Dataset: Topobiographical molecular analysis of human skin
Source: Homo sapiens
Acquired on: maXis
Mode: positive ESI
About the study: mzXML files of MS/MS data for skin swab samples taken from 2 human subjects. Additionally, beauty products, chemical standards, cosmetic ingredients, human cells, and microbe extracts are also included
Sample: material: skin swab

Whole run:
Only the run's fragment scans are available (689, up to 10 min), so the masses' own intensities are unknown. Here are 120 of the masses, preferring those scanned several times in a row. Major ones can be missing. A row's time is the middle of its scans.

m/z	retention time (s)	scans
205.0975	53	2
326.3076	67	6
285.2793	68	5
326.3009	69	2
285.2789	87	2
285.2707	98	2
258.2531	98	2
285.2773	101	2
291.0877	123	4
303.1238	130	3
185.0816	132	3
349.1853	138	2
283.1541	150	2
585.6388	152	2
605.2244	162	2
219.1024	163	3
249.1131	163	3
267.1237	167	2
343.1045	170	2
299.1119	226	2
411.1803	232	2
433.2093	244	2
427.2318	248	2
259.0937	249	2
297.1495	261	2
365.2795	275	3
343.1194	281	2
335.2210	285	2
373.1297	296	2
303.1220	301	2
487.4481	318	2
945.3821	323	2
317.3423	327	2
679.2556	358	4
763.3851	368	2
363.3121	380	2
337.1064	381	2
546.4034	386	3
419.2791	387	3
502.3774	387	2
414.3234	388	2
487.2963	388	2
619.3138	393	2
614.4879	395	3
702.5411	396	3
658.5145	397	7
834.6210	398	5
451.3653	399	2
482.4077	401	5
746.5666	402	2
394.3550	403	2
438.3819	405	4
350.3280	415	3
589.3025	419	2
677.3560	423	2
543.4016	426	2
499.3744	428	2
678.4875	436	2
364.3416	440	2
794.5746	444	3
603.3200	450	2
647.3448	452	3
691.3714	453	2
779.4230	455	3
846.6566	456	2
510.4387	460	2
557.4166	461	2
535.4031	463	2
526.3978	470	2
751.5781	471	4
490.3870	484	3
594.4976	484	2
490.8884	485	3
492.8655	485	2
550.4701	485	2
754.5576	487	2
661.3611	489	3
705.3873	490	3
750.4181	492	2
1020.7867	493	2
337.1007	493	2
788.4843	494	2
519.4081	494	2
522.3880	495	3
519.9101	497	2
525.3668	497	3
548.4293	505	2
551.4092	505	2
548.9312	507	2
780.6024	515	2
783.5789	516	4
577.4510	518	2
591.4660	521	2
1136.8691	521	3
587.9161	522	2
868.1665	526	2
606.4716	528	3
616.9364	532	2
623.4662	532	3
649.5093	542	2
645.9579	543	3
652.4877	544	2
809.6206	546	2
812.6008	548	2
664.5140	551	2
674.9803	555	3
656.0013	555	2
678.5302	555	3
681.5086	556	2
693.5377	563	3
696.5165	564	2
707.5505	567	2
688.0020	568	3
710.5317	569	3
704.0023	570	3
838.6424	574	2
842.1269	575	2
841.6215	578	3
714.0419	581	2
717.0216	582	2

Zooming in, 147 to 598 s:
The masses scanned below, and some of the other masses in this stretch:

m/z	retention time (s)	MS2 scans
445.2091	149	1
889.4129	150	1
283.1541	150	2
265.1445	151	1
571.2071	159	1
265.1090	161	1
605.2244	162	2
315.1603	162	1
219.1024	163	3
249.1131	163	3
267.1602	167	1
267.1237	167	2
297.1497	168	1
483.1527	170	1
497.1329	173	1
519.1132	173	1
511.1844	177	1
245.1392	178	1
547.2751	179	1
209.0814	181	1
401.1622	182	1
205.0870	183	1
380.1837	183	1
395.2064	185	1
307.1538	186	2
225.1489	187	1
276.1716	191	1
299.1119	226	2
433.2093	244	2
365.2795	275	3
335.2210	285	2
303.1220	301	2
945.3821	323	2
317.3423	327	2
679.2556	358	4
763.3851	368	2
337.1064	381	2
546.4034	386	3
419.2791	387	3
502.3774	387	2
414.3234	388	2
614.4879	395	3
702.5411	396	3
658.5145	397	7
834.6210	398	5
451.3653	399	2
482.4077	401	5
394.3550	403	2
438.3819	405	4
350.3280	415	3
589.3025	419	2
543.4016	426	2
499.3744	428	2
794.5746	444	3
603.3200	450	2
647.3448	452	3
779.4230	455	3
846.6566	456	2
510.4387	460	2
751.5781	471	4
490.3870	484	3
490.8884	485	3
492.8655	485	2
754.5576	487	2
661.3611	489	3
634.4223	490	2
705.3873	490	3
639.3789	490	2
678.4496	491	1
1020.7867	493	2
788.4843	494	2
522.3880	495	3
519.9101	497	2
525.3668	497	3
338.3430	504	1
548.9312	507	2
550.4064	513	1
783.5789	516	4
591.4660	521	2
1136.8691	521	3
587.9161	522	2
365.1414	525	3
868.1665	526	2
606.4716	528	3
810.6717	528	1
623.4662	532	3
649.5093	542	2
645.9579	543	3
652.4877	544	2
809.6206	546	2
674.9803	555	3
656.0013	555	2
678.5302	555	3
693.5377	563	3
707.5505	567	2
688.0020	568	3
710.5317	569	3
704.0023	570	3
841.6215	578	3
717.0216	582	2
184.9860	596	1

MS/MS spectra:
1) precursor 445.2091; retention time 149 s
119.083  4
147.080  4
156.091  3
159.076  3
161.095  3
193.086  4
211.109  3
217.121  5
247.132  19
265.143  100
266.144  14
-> [M+H]+ of C21H32O10; a weak lead is dihydrophaseic acid 4-O-glucoside, CC(C=CC1(O)C2(C)COC1(C)CC(OC1OC(CO)C(O)C(O)C1O)C2)=CC(=O)O or something close to it. Estimated probability 0.69. Class: Prenol lipids.
Peaks: m/z 193.086 C11H13O3+; m/z 217.121 C14H17O2+; m/z 247.132 C15H19O3+; m/z 265.143 C15H21O4+

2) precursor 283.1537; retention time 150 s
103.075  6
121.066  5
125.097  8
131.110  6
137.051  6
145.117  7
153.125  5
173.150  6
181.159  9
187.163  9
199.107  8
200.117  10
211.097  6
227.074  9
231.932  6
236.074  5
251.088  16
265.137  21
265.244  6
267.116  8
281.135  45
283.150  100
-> Ion formula probably C15H23O5+. A better scan would help confirm this.

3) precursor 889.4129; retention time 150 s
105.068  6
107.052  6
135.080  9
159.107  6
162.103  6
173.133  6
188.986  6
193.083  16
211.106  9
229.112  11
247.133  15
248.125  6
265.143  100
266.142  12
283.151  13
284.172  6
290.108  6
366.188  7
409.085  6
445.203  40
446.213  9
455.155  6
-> Appears at about the same time as scan 1, and the two masses fit one molecule, C21H32O10, as [M+H]+ there and [2M+H]+ here. So this ion is probably C42H65O20+.
Peaks: m/z 105.068 C8H9+; m/z 135.080 C9H11O+; m/z 173.133 C13H17+; m/z 193.083 C11H13O3+; m/z 247.133 C15H19O3+; m/z 265.143 C15H21O4+; m/z 283.151 C15H23O5+

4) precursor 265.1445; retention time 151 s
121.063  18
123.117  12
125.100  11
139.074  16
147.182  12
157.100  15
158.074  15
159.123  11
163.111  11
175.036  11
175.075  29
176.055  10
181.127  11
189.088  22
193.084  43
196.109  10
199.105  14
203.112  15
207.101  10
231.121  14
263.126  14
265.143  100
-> Ion formula probably C15H21O4+.

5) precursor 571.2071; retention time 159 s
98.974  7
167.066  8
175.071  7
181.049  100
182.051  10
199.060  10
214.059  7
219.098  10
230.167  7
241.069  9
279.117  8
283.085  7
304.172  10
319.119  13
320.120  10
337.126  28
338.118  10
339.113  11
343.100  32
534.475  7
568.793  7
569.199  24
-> C26H35O14+; most likely C26H34O14 as [M+H]+. No structure assigned. A better scan would help confirm this. Estimated probability 0.75.
Peaks: m/z 181.049 C9H9O4+; m/z 199.060 C9H11O5+; m/z 241.069 C11H13O6+; m/z 279.117 C22H15+; m/z 337.126 C17H21O7+; m/z 343.100 C15H19O9+

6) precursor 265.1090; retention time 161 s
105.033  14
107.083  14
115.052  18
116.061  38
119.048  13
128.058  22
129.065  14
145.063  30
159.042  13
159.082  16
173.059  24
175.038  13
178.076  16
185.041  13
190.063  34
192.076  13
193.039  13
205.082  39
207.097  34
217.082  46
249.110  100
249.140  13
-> Ion formula probably C14H17O5+. A better scan would help confirm this. Much of the strong signal is not assigned to this ion.

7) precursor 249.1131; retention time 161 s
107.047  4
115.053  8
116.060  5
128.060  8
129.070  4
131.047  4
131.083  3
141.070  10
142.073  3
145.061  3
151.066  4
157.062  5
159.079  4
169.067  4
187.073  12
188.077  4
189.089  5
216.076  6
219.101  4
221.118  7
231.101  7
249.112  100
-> Ion formula probably C14H17O4+. Estimated probability 0.82.
Peaks: m/z 115.053 C9H7+; m/z 129.070 C10H9+; m/z 131.047 C9H7O+; m/z 131.083 C10H11+; m/z 141.070 C11H9+; m/z 157.062 C11H9O+; m/z 159.079 C11H11O+; m/z 187.073 C12H11O2+; m/z 189.089 C12H13O2+; m/z 219.101 C13H15O3+; m/z 221.118 C13H17O3+; m/z 231.101 C14H15O3+; m/z 249.112 precursor

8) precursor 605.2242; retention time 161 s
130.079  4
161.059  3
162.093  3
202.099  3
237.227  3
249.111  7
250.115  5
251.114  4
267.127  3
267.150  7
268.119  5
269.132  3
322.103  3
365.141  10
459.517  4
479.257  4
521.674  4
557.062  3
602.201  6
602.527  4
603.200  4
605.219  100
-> Ion formula probably C28H38NaO13+. A better scan would help confirm this.

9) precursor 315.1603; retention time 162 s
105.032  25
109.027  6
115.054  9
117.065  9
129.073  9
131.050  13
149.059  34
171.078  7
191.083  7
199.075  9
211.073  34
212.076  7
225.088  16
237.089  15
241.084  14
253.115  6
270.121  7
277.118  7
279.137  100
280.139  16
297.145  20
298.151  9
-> C19H23O4+; most likely C19H22O4 as [M+H]+. No structure assigned. Estimated probability 0.81.
Peaks: m/z 105.032 C7H5O+; m/z 109.027 C6H5O2+; m/z 115.054 C9H7+; m/z 131.050 C9H7O+; m/z 149.059 C9H9O2+; m/z 171.078 C12H11O+; m/z 199.075 C13H11O2+; m/z 211.073 C14H11O2+; m/z 225.088 C15H13O2+; m/z 237.089 C16H13O2+; m/z 241.084 C15H13O3+; m/z 279.137 C19H19O2+; m/z 297.145 C19H21O3+

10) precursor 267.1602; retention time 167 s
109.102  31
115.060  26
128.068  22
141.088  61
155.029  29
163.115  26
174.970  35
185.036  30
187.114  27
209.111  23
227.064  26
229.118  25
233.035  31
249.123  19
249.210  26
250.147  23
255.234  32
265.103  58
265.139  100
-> Ion formula probably C15H23O4+. A better scan would help confirm this.

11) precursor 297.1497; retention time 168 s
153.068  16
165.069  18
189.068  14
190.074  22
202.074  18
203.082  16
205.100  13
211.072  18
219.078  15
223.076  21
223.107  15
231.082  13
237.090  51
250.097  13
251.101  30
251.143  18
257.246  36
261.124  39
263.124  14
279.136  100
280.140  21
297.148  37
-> Ion formula probably C19H21O3+. Estimated probability 0.80.
Peaks: m/z 153.068 C12H9+; m/z 165.069 C13H9+; m/z 205.100 C16H13+; m/z 211.072 C14H11O2+; m/z 219.078 C16H11O+; m/z 223.076 C15H11O2+; m/z 231.082 C17H11O+; m/z 237.090 C16H13O2+; m/z 251.143 C18H19O+; m/z 261.124 C19H17O+; m/z 279.136 C19H19O2+; m/z 297.148 precursor

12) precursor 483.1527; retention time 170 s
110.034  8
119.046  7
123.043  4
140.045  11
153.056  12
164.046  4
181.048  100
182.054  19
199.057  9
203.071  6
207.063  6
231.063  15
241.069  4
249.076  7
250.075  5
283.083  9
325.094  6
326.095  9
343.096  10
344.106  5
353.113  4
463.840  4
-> Ion formula probably C22H27O12+. This ion alone may not settle the call. Estimated probability 0.65.
Peaks: m/z 123.043 C7H7O2+; m/z 153.056 C8H9O3+; m/z 181.048 C9H9O4+; m/z 199.057 C9H11O5+; m/z 203.071 C12H11O3+; m/z 207.063 C11H11O4+; m/z 231.063 C13H11O4+; m/z 241.069 C11H13O6+; m/z 249.076 C13H13O5+; m/z 325.094 C15H17O8+

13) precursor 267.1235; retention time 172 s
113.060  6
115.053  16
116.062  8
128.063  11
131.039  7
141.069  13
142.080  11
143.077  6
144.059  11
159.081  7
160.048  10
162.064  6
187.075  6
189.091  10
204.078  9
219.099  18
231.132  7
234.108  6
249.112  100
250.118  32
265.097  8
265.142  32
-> Ion formula probably C14H19O5+. A better scan would help confirm this. Estimated probability 0.76.
Peaks: m/z 113.060 C6H9O2+; m/z 115.053 C9H7+; m/z 141.069 C11H9+; m/z 159.081 C11H11O+; m/z 187.075 C12H11O2+; m/z 189.091 C12H13O2+; m/z 219.099 C13H15O3+; m/z 249.112 C14H17O4+

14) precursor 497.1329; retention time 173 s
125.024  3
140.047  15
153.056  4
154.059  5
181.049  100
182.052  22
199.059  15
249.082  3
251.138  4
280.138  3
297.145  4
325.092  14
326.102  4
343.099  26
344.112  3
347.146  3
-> C22H25O13+; most likely C22H24O13 as [M+H]+. No structure assigned. Estimated probability 0.94. Class: Tannins.
Possible structures for C22H24O13 [M+H]+ (probability): COc1cc(C(=O)OCC2OC(Oc3ccc(O)c(C(=O)O)c3)C(O)C(O)C2O)cc(OC)c1O: 24%; not listed: 76%
Peaks: m/z 181.049 C9H9O4+; m/z 199.059 C9H11O5+; m/z 297.145 C19H21O3+; m/z 325.092 C15H17O8+; m/z 343.099 C15H19O9+

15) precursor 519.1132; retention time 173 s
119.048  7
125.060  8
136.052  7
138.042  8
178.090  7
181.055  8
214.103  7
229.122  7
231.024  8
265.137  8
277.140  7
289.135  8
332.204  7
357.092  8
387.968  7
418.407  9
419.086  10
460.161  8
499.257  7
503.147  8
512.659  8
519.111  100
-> Elutes with scan 14, and together they fit one molecule, C22H24O13, as [M+H]+ there and [M+Na]+ here. The ion is then C22H24NaO13+.

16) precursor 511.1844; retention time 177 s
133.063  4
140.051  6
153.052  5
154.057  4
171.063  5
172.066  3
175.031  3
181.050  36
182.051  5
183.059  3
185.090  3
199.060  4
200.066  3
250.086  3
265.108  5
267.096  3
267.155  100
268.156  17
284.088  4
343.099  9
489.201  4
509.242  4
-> C24H31O12+; most likely C24H30O12 as [M+H]+. No structure assigned. Estimated probability 0.74.
Peaks: m/z 133.063 C9H9O+; m/z 153.052 C8H9O3+; m/z 171.063 C8H11O4+; m/z 181.050 C9H9O4+; m/z 199.060 C9H11O5+; m/z 265.108 C14H17O5+; m/z 267.155 C15H23O4+; m/z 343.099 C15H19O9+

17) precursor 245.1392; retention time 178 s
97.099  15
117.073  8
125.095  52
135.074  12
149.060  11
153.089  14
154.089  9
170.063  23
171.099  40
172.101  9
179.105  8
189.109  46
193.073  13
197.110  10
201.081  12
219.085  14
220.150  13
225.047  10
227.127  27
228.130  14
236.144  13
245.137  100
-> Tentatively the lipid MG 9:1;O2 (C12H22O6, [M+H-H2O]+). Estimated probability 0.50.
Peaks: m/z 97.099 C7H13+; m/z 125.095 C8H13O+; m/z 149.060 C9H9O2+; m/z 153.089 C9H13O2+; m/z 171.099 C9H15O3+; m/z 179.105 C11H15O2+; m/z 189.109 C9H17O4+; m/z 227.127 C12H19O4+; m/z 245.137 precursor

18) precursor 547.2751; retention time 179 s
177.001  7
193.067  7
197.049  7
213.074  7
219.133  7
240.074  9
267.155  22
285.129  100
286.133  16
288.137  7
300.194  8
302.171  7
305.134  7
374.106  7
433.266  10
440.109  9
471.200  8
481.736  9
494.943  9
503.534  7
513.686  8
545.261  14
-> Elutes with scan 17, and the two masses fit one molecule, C12H22O6, as [M+H-H2O]+ there and [2M+Na]+ here. That would make the ion C24H44NaO12+.
Peaks: m/z 219.133 C12H20NaO2+

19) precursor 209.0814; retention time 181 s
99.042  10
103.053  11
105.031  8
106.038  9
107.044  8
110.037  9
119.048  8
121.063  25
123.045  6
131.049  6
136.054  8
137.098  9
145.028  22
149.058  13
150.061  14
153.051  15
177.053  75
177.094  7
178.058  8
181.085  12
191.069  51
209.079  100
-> C11H13O4+; most likely C11H12O4 as [M+H]+. No structure assigned. Estimated probability 0.89.
Possible structures for C11H12O4 [M+H]+ (probability): Sinapaldehyde, COc1cc(C=CC=O)cc(OC)c1O: 13%; not listed: 87%
Peaks: m/z 99.042 C5H7O2+; m/z 103.053 C8H7+; m/z 105.031 C7H5O+; m/z 119.048 C8H7O+; m/z 121.063 C8H9O+; m/z 123.045 C7H7O2+; m/z 131.049 C9H7O+; m/z 145.028 C9H5O2+; m/z 149.058 C9H9O2+; m/z 177.053 C10H9O3+; m/z 181.085 C10H13O3+; m/z 191.069 C11H11O3+; m/z 209.079 precursor

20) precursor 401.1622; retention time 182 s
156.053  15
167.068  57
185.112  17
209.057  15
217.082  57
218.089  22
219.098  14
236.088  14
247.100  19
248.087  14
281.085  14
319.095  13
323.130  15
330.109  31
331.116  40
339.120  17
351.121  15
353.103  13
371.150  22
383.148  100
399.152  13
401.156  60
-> Ion formula probably C22H25O7+. A better scan would help confirm this. Estimated probability 0.79.
Possible structures for C22H26O8 [M+H-H2O]+ (probability): syringaresinol, COc1cc(C2OCC3C(c4cc(OC)c(O)c(OC)c4)OCC23)cc(OC)c1O: 41%; not listed: 59%
Peaks: m/z 167.068 C9H11O3+; m/z 209.057 C14H9O2+; m/z 217.082 C13H13O3+; m/z 219.098 C13H15O3+; m/z 319.095 C20H15O4+; m/z 323.130 C20H19O4+; m/z 331.116 C18H19O6+; m/z 339.120 C20H19O5+; m/z 351.121 C21H19O5+; m/z 353.103 C20H17O6+; m/z 371.150 C21H23O6+; m/z 383.148 C22H23O6+

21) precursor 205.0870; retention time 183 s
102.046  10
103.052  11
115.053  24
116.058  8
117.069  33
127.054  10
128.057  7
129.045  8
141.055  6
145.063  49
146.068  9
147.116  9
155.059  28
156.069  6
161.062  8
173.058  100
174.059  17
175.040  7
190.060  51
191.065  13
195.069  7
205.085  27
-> Ion formula probably C12H13O3+. Estimated probability 0.61.
Peaks: m/z 103.052 C8H7+; m/z 115.053 C9H7+; m/z 117.069 C9H9+; m/z 127.054 C10H7+; m/z 141.055 C7H9O3+; m/z 145.063 C10H9O+; m/z 173.058 C11H9O2+; m/z 205.085 precursor

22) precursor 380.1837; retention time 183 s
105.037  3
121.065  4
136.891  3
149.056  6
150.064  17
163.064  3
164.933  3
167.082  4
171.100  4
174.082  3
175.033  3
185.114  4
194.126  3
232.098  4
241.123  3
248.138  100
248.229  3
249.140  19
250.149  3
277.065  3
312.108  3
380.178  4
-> [M+H]+ of C18H25N3O6, probably CCCCCC(=O)Cc1cnc2ccn(C3OC(CO)C(O)C3O)c(=O)n12. Estimated probability 0.73. Class: Pyrimidine nucleosides.
Possible structures for C18H25N3O6 [M+H]+ (probability): CCCCCC(=O)Cc1cnc2ccn(C3OC(CO)C(O)C3O)c(=O)n12: 73%; not listed: 27%
Peaks: m/z 121.065 C8H9O+; m/z 149.056 C4H9N2O4+; m/z 150.064 C7H8N3O+; m/z 167.082 C8H11N2O2+; m/z 171.100 C9H15O3+; m/z 248.138 C13H18N3O2+; m/z 380.178 precursor

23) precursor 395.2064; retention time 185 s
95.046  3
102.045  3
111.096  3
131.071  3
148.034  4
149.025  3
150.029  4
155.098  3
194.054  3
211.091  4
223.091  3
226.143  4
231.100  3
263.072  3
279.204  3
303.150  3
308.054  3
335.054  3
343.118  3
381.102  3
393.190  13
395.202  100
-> Ion formula probably C19H32NaO7+. This ion alone may not settle the call.

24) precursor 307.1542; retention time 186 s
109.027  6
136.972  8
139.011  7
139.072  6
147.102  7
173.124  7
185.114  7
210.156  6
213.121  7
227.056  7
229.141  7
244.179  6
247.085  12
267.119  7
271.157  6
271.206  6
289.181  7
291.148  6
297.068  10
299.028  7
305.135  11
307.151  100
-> Ion formula probably C15H24NaO5+. This ion alone may not settle the call.

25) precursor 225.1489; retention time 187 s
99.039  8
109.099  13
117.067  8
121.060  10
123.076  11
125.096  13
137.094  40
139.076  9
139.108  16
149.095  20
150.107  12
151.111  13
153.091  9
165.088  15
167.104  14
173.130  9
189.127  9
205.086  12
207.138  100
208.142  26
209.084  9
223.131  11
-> Ion formula probably C13H21O3+. Estimated probability 0.83.
Possible structures for C13H20O3 [M+H]+ (probability): Annuionone A, CC(=O)CCC1C2(C)COC1(C)CC(=O)C2: 10%; not listed: 90%
Peaks: m/z 117.067 C9H9+; m/z 125.096 C8H13O+; m/z 137.094 C9H13O+; m/z 139.076 C8H11O2+; m/z 149.095 C10H13O+; m/z 151.111 C10H15O+; m/z 153.091 C9H13O2+; m/z 167.104 C10H15O2+; m/z 189.127 C13H17O+; m/z 207.138 C13H19O2+

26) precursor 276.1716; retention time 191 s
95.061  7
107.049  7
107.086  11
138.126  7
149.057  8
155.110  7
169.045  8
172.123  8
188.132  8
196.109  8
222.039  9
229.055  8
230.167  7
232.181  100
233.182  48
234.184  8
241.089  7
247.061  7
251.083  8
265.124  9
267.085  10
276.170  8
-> Ion formula probably C15H22N3O2+. A better scan would help confirm this. Estimated probability 0.90.
Possible structures for C15H21N3O2 [M+H]+ (probability): CCCCCc1cccn1C(Cc1cnc[nH]1)C(=O)O (in silico): 10%; not listed: 90%
Peaks: m/z 95.061 C5H7N2+; m/z 107.049 C7H7O+; m/z 107.086 C8H11+; m/z 138.126 C9H16N+; m/z 232.181 C14H22N3+; m/z 276.170 precursor

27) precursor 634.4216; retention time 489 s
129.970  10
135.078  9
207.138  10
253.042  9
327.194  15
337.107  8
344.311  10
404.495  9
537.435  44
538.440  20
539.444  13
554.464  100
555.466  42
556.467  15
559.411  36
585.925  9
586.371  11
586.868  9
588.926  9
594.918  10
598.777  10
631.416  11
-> Ion formula probably C29H64NO11S+.

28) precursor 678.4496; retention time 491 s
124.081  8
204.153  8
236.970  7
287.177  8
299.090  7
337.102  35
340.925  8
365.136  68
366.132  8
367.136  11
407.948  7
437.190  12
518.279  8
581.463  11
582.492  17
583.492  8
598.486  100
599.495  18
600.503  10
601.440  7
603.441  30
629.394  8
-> Ion formula probably C31H68NO12S+. This ion alone may not settle the call.

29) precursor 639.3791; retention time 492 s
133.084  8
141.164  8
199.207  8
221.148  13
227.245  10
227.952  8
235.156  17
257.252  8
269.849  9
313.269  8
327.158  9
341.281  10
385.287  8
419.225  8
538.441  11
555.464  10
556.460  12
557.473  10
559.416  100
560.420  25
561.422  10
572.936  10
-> C29H60NaO11S+; most likely C29H60O11S as [M+Na]+. No structure assigned. A better scan would help confirm this. Estimated probability 0.83.
Possible structures for C29H60O11S [M+Na]+ (probability): CCCCCCCCCCCCCCCOCCOCCOCCOCCOCCOCCOCCOS(=O)(=O)O (in silico): 16%; not listed: 84%
Peaks: m/z 133.084 C6H13O3+; m/z 141.164 C10H21+; m/z 199.207 C13H27O+; m/z 313.269 C19H37O3+; m/z 385.287 C20H42NaO5+; m/z 419.225 C18H36NaO9+; m/z 559.416 C29H60NaO8+

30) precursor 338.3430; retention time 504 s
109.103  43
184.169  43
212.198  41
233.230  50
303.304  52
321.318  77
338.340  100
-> Ion formula probably C22H44NO+.

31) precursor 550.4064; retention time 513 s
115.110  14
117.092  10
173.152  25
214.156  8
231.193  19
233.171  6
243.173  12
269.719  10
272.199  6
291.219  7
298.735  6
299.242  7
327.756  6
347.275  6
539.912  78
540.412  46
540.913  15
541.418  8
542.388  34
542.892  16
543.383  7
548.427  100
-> Ion formula probably C32H56NO6+. This ion alone may not settle the call. Much of the strong signal is not assigned to this ion.

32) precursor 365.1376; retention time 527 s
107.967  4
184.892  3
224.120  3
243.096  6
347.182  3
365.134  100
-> Ion formula probably C20H22NaO5+. A better scan would help confirm this.

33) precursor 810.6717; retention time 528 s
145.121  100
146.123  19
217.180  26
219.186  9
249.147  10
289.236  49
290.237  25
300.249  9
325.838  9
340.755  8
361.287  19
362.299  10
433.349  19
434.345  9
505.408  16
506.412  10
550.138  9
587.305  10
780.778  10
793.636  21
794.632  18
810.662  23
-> Ion formula probably C44H92NO11+. Estimated probability 0.58.
Possible structures for C44H88O11 [M+NH4]+ (probability): C1CCOCCCCOCCCCOCCCCOCCCCOCCCCOCCCCOCCCCOCCCCOCCCCOCCCCOC1: 44%; not listed: 56%
Peaks: m/z 145.121 C8H17O2+; m/z 217.180 C12H25O3+; m/z 249.147 C15H21O3+; m/z 289.236 C16H33O4+; m/z 300.249 C17H34NO3+; m/z 361.287 C27H37+; m/z 434.345 C23H48NO6+; m/z 505.408 C28H57O7+; m/z 793.636 C44H89O11+; m/z 794.632 C43H88NO11+; m/z 810.662 precursor

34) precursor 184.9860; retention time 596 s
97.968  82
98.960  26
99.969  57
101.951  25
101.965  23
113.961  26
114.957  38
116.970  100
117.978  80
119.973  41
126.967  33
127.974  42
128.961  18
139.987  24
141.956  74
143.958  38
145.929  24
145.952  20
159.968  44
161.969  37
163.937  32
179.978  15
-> Reads as inorganic or metal-containing ion. A better scan would help confirm this. Estimated probability 0.75.

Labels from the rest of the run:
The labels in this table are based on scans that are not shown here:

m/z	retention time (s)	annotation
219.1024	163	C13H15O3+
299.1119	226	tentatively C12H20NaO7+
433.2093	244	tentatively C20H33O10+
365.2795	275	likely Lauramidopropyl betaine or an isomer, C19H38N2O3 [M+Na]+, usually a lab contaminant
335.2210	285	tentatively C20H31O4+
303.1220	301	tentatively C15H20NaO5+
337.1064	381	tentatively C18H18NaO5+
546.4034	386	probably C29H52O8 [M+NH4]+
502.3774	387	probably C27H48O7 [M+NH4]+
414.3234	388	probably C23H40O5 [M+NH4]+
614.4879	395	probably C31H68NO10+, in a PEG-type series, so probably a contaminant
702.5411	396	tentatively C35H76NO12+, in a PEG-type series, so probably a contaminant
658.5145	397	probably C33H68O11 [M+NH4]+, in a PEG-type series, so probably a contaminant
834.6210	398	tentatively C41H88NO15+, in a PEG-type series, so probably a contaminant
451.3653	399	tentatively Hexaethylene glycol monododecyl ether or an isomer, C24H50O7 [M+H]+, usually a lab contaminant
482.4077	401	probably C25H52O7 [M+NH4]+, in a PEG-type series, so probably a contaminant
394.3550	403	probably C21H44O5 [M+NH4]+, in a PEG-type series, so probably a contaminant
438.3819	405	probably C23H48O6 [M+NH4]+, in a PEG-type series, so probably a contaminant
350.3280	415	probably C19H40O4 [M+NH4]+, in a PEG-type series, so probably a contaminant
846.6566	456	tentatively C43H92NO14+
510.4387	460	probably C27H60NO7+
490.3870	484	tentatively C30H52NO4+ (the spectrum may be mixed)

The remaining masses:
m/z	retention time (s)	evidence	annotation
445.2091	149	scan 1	tentatively dihydrophaseic acid 4-O-glucoside or an isomer, C21H32O10 [M+H]+
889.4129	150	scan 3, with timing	probably [2M+H]+ of the molecule that gives 445.2091 (tentatively dihydrophaseic acid 4-O-glucoside or an isomer)
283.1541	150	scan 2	tentatively C15H23O5+
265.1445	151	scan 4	tentatively C15H21O4+
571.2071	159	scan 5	probably C26H34O14 [M+H]+
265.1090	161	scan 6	tentatively C14H17O5+ (the spectrum may be mixed)
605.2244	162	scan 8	tentatively C28H38NaO13+
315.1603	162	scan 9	probably C19H22O4 [M+H]+
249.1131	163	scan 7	tentatively C14H17O4+
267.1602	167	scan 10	tentatively C15H23O4+
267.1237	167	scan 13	tentatively C14H19O5+
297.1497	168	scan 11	tentatively C19H21O3+
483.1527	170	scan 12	tentatively C22H27O12+
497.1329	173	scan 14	probably C22H24O13 [M+H]+
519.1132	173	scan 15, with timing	probably [M+Na]+ of the molecule that gives 497.1329 (C22H24O13)
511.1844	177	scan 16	probably C24H30O12 [M+H]+
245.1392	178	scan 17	tentatively MG 9:1;O2, C12H22O6 [M+H-H2O]+
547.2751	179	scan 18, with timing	probably [2M+Na]+ of the molecule that gives 245.1392 (tentatively MG 9:1;O2)
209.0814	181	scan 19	probably C11H12O4 [M+H]+
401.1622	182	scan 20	tentatively C22H25O7+
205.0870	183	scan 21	tentatively C12H13O3+
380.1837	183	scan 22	likely CCCCCC(=O)Cc1cnc2ccn(C3OC(CO)C(O)C3O)c(=O)n12, C18H25N3O6 [M+H]+
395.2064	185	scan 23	tentatively C19H32NaO7+
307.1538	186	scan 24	tentatively C15H24NaO5+
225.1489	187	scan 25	tentatively C13H21O3+
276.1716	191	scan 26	tentatively C15H22N3O2+
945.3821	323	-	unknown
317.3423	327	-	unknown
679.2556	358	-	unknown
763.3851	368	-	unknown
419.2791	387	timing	probably [M+Na]+ of the molecule that gives 414.3234 (C23H40O5)
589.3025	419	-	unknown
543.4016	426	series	likely a PEG-type polymer or detergent, in a series with steps of C2H4O
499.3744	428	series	likely a PEG-type polymer or detergent, in a series with steps of C2H4O
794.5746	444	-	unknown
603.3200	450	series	likely a PEG-type polymer or detergent, in a series with steps of C2H4O
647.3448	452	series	likely a PEG-type polymer or detergent, in a series with steps of C2H4O
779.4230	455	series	likely a PEG-type polymer or detergent, in a series with steps of C2H4O
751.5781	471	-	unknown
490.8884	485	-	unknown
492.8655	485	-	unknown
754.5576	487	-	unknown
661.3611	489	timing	probably [M+2Na-H]+ of the molecule that gives 639.3789 (C29H60O11S)
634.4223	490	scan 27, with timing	probably [M+NH4]+ of the molecule that gives 639.3789 (C29H60O11S)
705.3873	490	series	likely a PEG-type polymer or detergent, in a series with steps of C2H4O
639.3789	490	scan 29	probably C29H60O11S [M+Na]+
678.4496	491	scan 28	tentatively C31H68NO12S+
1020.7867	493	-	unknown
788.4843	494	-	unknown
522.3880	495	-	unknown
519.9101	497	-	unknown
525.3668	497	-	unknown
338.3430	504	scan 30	tentatively C22H44NO+
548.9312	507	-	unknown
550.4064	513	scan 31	tentatively C32H56NO6+ (the spectrum may be mixed)
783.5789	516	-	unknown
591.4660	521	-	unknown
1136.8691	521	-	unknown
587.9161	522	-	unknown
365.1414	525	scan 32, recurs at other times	tentatively C20H22NaO5+ (perhaps background, or a peak's tail)
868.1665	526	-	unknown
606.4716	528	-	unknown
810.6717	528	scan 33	tentatively C44H92NO11+
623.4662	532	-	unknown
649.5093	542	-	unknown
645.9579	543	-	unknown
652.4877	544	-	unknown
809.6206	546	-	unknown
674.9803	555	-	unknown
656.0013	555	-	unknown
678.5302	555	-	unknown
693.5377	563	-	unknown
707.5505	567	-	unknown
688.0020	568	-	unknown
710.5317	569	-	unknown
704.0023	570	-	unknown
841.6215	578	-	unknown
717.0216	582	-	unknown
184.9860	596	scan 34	probably an inorganic or metal-containing ion

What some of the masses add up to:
- At 149 s, 2 masses probably come from one molecule, tentatively dihydrophaseic acid 4-O-glucoside or an isomer (C21H32O10): 445.2091 [M+H]+ and 889.4129 [2M+H]+.
- At 173 s, 2 masses probably come from one molecule, C22H24O13: 497.1329 [M+H]+ and 519.1132 [M+Na]+.
- At 178 s, 2 masses probably come from one molecule, tentatively MG 9:1;O2 (C12H22O6): 245.1392 [M+H-H2O]+ and 547.2751 [2M+Na]+.
- At 388 s, 2 masses probably come from one molecule, C23H40O5: 414.3234 [M+NH4]+ and 419.2791 [M+Na]+.
- At 490 s, 3 masses probably come from one molecule, C29H60O11S: 639.3789 [M+Na]+, 634.4223 [M+NH4]+ and 661.3611 [M+2Na-H]+.